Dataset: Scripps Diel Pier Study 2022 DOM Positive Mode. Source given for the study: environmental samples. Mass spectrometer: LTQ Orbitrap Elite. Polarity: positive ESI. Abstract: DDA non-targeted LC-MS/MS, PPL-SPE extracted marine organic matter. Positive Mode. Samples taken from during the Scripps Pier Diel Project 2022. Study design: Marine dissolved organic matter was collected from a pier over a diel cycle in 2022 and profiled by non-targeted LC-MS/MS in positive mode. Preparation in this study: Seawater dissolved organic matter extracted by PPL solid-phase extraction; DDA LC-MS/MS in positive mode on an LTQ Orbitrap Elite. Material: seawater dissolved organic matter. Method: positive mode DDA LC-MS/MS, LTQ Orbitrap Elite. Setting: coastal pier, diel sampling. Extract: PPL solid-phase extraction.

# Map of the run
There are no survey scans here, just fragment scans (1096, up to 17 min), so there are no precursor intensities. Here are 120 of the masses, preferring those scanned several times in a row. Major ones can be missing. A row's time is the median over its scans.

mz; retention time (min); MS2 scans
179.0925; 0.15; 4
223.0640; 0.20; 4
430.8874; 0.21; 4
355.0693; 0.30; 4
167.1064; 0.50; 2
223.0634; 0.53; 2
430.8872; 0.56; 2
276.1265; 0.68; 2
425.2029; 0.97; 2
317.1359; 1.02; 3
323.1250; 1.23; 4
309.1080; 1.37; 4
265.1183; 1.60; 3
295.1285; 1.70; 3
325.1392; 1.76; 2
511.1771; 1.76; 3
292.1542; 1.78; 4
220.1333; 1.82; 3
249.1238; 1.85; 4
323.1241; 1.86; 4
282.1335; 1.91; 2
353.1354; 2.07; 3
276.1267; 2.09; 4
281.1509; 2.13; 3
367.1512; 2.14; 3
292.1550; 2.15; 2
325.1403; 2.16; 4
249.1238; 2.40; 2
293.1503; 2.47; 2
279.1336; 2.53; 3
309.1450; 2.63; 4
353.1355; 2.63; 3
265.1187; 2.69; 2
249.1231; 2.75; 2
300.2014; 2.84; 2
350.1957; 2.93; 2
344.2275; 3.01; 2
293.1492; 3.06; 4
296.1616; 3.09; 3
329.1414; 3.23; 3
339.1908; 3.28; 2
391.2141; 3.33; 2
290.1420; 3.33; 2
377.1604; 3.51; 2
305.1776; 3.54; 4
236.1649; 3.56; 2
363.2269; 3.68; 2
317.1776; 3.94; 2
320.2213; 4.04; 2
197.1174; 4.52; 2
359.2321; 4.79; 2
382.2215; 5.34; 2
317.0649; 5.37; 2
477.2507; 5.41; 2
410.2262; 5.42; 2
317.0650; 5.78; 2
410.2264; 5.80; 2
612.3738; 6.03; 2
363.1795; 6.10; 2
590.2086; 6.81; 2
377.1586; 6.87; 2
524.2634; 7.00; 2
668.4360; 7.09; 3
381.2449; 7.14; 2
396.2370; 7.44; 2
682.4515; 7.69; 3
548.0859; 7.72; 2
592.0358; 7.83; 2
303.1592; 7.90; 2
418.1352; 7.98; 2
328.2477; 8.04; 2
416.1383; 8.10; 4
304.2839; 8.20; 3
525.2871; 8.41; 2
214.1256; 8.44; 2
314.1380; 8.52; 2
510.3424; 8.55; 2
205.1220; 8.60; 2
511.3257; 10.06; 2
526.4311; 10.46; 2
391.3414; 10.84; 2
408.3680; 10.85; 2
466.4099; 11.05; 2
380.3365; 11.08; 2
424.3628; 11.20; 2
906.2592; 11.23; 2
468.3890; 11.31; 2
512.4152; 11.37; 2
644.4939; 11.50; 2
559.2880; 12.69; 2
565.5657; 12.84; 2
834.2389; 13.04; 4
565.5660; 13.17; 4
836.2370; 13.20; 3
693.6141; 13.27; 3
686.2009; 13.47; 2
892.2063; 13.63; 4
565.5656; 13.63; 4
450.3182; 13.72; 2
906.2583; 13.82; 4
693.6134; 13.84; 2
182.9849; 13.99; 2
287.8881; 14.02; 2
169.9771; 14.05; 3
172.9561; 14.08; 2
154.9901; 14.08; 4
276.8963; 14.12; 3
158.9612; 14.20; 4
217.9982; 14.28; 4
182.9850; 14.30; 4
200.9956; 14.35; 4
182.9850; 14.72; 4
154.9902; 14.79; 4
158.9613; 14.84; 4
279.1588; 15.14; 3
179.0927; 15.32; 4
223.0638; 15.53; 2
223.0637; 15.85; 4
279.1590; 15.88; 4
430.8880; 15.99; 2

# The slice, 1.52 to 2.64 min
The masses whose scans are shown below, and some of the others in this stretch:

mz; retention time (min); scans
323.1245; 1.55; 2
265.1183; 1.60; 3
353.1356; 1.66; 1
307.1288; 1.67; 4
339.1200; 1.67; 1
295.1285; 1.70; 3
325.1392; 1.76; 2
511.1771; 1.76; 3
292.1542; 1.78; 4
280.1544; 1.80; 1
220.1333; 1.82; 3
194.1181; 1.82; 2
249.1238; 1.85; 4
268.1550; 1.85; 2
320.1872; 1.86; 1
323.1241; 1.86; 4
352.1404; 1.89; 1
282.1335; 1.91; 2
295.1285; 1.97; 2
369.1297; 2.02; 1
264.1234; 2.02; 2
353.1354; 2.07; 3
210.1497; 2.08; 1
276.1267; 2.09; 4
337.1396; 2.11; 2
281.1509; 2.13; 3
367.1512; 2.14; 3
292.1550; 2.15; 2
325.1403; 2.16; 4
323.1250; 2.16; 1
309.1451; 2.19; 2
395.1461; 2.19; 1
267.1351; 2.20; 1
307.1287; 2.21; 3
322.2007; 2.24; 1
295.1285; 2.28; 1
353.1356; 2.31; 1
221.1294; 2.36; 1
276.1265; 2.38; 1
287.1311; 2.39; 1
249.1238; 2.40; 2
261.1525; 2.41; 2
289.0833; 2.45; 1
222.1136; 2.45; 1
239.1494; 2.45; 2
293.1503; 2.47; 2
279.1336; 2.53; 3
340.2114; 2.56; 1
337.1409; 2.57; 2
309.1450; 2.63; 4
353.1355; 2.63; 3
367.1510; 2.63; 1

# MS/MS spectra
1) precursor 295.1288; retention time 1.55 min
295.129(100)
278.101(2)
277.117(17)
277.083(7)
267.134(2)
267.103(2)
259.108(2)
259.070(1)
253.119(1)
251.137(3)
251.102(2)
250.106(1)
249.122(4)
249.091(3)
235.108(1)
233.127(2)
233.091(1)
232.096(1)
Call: The ion is C14H19N2O5+. Estimated probability 0.95.
Peak assignments: 295.129 precursor | 278.101 C14H16NO5+ | 277.117 C14H17N2O4+ | 251.137 C13H19N2O3+ | 251.102 C12H15N2O4+ | 250.106 C13H16NO4+ | 249.122 C13H17N2O3+ | 235.108 C12H15N2O3+ | 233.127 C13H17N2O2+ | 233.091 C12H13N2O3+ | 232.096 C13H14NO3+

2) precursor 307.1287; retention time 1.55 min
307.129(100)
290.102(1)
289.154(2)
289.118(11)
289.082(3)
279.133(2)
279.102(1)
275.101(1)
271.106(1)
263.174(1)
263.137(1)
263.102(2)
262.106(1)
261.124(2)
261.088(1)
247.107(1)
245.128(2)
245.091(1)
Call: The ion is C15H19N2O5+. May be an in-source fragment. Estimated probability 0.99.
Peak assignments: 307.129 precursor | 290.102 C15H16NO5+ | 289.118 C15H17N2O4+ | 279.133 C14H19N2O4+ | 275.101 C14H15N2O4+ | 271.106 C15H15N2O3+ | 263.102 C13H15N2O4+ | 262.106 C14H16NO4+ | 247.107 C13H15N2O3+ | 245.128 C14H17N2O2+ | 245.091 C13H13N2O3+

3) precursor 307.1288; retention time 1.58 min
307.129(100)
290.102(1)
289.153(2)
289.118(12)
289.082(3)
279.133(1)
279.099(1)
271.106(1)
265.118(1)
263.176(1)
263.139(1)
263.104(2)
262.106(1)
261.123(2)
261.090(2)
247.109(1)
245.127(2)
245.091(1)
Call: The ion is C15H19N2O5+. May be an in-source fragment. Estimated probability 0.99.
Peak assignments: 307.129 precursor | 290.102 C15H16NO5+ | 289.118 C15H17N2O4+ | 279.133 C14H19N2O4+ | 271.106 C15H15N2O3+ | 262.106 C14H16NO4+ | 261.123 C14H17N2O3+ | 245.127 C14H17N2O2+ | 245.091 C13H13N2O3+

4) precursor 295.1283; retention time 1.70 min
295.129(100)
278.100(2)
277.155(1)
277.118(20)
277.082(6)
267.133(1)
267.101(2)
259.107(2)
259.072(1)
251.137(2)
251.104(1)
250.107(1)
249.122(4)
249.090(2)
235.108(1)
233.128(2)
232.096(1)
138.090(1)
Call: The ion is C14H19N2O5+. Estimated probability 0.95.
Peak assignments: 295.129 precursor | 277.118 C14H17N2O4+ | 267.133 C13H19N2O4+ | 259.107 C14H15N2O3+ | 251.137 C13H19N2O3+ | 250.107 C13H16NO4+ | 249.122 C13H17N2O3+ | 235.108 C12H15N2O3+ | 233.128 C13H17N2O2+ | 232.096 C13H14NO3+

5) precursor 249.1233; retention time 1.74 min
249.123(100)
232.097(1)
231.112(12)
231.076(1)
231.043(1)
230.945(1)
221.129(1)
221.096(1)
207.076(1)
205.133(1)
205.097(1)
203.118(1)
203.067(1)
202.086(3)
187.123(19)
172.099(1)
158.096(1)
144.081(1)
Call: The ion is C13H17N2O3+. Estimated probability 1.00.
Peak assignments: 249.123 precursor | 231.112 C13H15N2O2+ | 205.133 C12H17N2O+ | 203.118 C12H15N2O+ | 202.086 C12H12NO2+ | 187.123 C12H15N2+ | 158.096 C11H12N+ | 144.081 C10H10N+

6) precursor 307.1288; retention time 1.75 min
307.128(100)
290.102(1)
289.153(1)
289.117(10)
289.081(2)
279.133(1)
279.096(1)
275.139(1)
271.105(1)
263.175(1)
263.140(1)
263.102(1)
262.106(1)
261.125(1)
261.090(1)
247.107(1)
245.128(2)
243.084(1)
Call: The ion is C15H19N2O5+. Estimated probability 0.99.
Peak assignments: 307.128 precursor | 290.102 C15H16NO5+ | 289.117 C15H17N2O4+ | 279.133 C14H19N2O4+ | 279.096 C13H15N2O5+ | 263.102 C13H15N2O4+ | 262.106 C14H16NO4+ | 247.107 C13H15N2O3+ | 245.128 C14H17N2O2+

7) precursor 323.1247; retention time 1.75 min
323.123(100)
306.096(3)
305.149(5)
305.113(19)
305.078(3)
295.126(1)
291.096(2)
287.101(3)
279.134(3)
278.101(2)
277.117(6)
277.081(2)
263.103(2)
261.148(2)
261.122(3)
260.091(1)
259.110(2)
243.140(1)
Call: The ion is C15H19N2O6+. Estimated probability 0.99.
Peak assignments: 323.123 precursor | 306.096 C15H16NO6+ | 305.113 C15H17N2O5+ | 291.096 C14H15N2O5+ | 287.101 C15H15N2O4+ | 279.134 C14H19N2O4+ | 278.101 C14H16NO5+ | 277.117 C14H17N2O4+ | 277.081 C13H13N2O5+ | 263.103 C13H15N2O4+ | 261.122 C14H17N2O3+ | 260.091 C14H14NO4+

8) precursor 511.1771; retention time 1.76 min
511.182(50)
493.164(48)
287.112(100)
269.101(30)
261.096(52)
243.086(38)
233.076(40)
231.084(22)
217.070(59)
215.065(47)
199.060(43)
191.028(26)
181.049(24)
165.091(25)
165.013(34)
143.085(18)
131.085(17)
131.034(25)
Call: Level 4: C19H22F3N10O4+.
Peak assignments: 493.164 C19H20F3N10O3+ | 181.049 C9H9O4+ | 131.085 C10H11+ | 131.034 C5H7O4+

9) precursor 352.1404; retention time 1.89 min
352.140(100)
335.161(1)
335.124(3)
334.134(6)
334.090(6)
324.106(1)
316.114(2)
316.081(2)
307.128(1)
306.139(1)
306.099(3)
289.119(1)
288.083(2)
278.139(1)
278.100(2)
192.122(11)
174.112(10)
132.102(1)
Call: Losses from the precursor: C2H6O to 306.099, C2H2O3 to 278.139. Fragments with one fitting formula: 174.112 C8H16NO3+, 132.102 C6H14NO2+.

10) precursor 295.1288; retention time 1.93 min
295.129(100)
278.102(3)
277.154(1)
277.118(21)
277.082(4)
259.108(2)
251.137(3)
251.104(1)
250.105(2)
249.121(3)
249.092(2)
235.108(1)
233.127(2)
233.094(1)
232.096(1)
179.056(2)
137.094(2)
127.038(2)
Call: The ion is C14H19N2O5+. Estimated probability 0.95.
Peak assignments: 295.129 precursor | 278.102 C14H16NO5+ | 277.118 C14H17N2O4+ | 251.137 C13H19N2O3+ | 250.105 C13H16NO4+ | 235.108 C12H15N2O3+ | 233.127 C13H17N2O2+ | 232.096 C13H14NO3+ | 127.038 C6H7O3+

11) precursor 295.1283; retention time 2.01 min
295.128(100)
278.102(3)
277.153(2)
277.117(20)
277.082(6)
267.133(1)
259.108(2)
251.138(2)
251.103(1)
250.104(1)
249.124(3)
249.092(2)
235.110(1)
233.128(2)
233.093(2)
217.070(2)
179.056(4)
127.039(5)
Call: The ion is C14H19N2O5+. Estimated probability 0.95.
Peak assignments: 295.128 precursor | 278.102 C14H16NO5+ | 277.117 C14H17N2O4+ | 267.133 C13H19N2O4+ | 251.138 C13H19N2O3+ | 233.128 C13H17N2O2+ | 127.039 C6H7O3+

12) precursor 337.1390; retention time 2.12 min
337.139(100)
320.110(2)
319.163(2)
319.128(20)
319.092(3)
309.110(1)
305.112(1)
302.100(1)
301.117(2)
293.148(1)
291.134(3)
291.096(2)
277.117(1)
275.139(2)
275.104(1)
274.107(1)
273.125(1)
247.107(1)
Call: Best ion formula, uncertain: C16H21N2O6+. Estimated probability 0.85.
Peak assignments: 337.139 precursor | 319.128 C16H19N2O5+ | 305.112 C15H17N2O5+ | 301.117 C16H17N2O4+ | 293.148 C15H21N2O4+ | 291.134 C15H19N2O4+ | 291.096 C14H15N2O5+ | 277.117 C14H17N2O4+

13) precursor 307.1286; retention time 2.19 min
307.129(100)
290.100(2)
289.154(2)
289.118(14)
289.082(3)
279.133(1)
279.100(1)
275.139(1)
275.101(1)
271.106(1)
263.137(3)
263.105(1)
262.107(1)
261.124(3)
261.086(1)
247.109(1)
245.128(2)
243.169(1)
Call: The ion is C15H19N2O5+. Estimated probability 0.99.
Peak assignments: 307.129 precursor | 290.100 C15H16NO5+ | 289.118 C15H17N2O4+ | 279.133 C14H19N2O4+ | 275.101 C14H15N2O4+ | 271.106 C15H15N2O3+ | 263.137 C14H19N2O3+ | 262.107 C14H16NO4+ | 261.086 C13H13N2O4+ | 245.128 C14H17N2O2+

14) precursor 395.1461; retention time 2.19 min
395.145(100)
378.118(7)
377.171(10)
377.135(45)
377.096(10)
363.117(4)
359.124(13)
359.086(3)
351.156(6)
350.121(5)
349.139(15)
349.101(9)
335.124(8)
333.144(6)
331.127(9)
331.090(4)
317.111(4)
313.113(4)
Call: Ranked ion formulas (unconfirmed): C19H27N2O3S2+, score 0.15. Losses from the precursor: H2O to 377.135, 2 H2O to 359.124, CH2O2 to 349.139, C2H4O2 to 335.124.

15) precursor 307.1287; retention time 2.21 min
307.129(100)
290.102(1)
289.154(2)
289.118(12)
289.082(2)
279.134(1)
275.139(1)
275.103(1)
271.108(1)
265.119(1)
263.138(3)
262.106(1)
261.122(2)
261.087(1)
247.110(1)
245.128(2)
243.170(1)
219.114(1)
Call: The ion is C15H19N2O5+. Estimated probability 0.99.
Peak assignments: 307.129 precursor | 290.102 C15H16NO5+ | 289.118 C15H17N2O4+ | 263.138 C14H19N2O3+ | 262.106 C14H16NO4+ | 261.122 C14H17N2O3+ | 245.128 C14H17N2O2+

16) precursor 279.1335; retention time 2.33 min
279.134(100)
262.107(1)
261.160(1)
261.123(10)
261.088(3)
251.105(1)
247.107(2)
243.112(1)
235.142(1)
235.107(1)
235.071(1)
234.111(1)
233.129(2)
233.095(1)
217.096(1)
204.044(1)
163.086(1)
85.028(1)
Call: The ion is C14H19N2O4+. Estimated probability 0.99.
Peak assignments: 279.134 precursor | 262.107 C14H16NO4+ | 261.123 C14H17N2O3+ | 247.107 C13H15N2O3+ | 243.112 C14H15N2O2+ | 235.107 C12H15N2O3+ | 235.071 C11H11N2O4+ | 234.111 C13H16NO3+ | 217.096 C12H13N2O2+ | 163.086 C9H11N2O+ | 85.028 C4H5O2+

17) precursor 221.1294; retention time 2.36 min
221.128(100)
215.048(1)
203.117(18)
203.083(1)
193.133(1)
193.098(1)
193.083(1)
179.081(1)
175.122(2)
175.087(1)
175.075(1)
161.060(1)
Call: Losses from the precursor: H2O to 203.117, CH2O2 to 175.122.

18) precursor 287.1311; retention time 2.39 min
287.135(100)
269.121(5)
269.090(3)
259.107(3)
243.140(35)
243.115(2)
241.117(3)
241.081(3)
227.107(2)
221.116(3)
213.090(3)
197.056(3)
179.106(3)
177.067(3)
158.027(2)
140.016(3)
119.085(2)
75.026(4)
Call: Ranked ion formulas (unconfirmed): C14H23O4S+, score 0.40. Losses from the precursor: H2O to 269.121, CO2 to 243.140. Fragments with one fitting formula: 119.085 C9H11+.

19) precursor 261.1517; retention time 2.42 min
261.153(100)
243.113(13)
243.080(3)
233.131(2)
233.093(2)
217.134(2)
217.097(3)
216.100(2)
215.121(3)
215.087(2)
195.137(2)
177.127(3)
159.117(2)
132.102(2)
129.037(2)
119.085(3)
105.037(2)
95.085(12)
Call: Fragments with one fitting formula: 132.102 C6H14NO2+, 95.085 C7H11+.

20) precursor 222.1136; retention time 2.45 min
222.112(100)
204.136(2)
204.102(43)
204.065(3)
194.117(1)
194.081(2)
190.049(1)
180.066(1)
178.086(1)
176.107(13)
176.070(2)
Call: Losses from the precursor: H2O to 204.102, CH2O2 to 176.107.

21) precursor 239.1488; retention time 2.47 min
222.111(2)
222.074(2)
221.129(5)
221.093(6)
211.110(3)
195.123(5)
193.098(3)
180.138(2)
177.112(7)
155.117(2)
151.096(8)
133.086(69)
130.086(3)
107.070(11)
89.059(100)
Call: Likely pentaethylene glycol, OCCOCCOCCOCCOCCO (C10H22O6, [M+H]+). Estimated probability 0.83. Likely class: Organooxygen compounds.
Peak assignments: 177.112 C8H17O4+ | 151.096 C6H15O4+ | 133.086 C6H13O3+ | 107.070 C4H11O3+ | 89.059 C4H9O2+
Candidates for C10H22O6 [M+H]+, with the chance of each: pentaethylene glycol, OCCOCCOCCOCCOCCO, p=0.83 | not listed, p=0.17

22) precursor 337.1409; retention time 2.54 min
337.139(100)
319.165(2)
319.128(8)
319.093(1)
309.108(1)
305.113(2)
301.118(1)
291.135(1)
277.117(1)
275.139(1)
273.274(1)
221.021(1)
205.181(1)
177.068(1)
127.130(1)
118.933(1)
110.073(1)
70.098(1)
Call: Losses from the precursor: CH4O to 305.113, 2 H2O to 301.118, CH2O2 to 291.135.

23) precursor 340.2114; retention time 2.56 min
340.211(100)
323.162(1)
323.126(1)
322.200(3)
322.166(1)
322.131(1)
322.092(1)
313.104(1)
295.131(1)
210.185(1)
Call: Best ion formula, uncertain: C18H30NO5+. The call may need more than this one scan.

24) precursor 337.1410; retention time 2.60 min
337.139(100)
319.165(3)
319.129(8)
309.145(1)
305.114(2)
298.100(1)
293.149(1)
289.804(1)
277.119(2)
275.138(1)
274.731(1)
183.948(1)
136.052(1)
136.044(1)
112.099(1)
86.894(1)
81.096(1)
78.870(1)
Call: Losses from the precursor: H2O to 319.129, CO to 309.145, CH4O to 305.114, C2H4O2 to 277.119.

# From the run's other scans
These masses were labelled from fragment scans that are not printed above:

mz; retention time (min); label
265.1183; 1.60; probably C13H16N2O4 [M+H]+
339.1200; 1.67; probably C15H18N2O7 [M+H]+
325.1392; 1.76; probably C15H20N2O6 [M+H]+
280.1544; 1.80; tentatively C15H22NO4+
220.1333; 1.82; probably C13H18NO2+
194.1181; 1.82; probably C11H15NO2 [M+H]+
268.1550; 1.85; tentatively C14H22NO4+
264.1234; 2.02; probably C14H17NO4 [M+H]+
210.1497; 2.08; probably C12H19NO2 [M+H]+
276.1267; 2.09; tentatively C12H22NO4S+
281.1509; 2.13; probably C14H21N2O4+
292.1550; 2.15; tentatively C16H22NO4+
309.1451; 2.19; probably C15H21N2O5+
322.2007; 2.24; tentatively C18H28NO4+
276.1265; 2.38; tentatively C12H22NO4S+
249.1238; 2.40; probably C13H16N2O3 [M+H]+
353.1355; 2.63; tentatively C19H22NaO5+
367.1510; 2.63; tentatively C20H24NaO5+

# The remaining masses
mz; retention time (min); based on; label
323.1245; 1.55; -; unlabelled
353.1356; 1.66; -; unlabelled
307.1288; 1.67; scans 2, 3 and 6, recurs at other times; C15H19N2O5+ (perhaps background, or a peak's tail)
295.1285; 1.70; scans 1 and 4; C14H19N2O5+
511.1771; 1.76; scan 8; C19H22F3N10O4+
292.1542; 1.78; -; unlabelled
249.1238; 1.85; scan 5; C13H17N2O3+
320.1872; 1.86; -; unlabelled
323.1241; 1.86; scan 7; C15H19N2O6+
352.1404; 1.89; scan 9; unlabelled
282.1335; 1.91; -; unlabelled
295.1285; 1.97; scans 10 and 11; C14H19N2O5+
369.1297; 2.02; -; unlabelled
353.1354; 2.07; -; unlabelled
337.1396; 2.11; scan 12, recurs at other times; tentatively C16H21N2O6+ (perhaps background, or a peak's tail)
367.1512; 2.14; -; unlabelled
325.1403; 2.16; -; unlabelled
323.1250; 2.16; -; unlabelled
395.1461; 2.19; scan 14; unlabelled
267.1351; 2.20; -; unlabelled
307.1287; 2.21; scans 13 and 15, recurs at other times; C15H19N2O5+ (perhaps background, or a peak's tail)
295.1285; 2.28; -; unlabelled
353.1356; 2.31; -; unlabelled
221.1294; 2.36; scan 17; unlabelled
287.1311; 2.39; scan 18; unlabelled
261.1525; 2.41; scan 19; unlabelled
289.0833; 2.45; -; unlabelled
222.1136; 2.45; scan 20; unlabelled
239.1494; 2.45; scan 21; likely pentaethylene glycol, C10H22O6 [M+H]+, usually a lab contaminant
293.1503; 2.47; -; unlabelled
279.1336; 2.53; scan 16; C14H19N2O4+
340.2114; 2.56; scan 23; tentatively C18H30NO5+
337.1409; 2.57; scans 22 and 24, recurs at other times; unlabelled (perhaps background, or a peak's tail)
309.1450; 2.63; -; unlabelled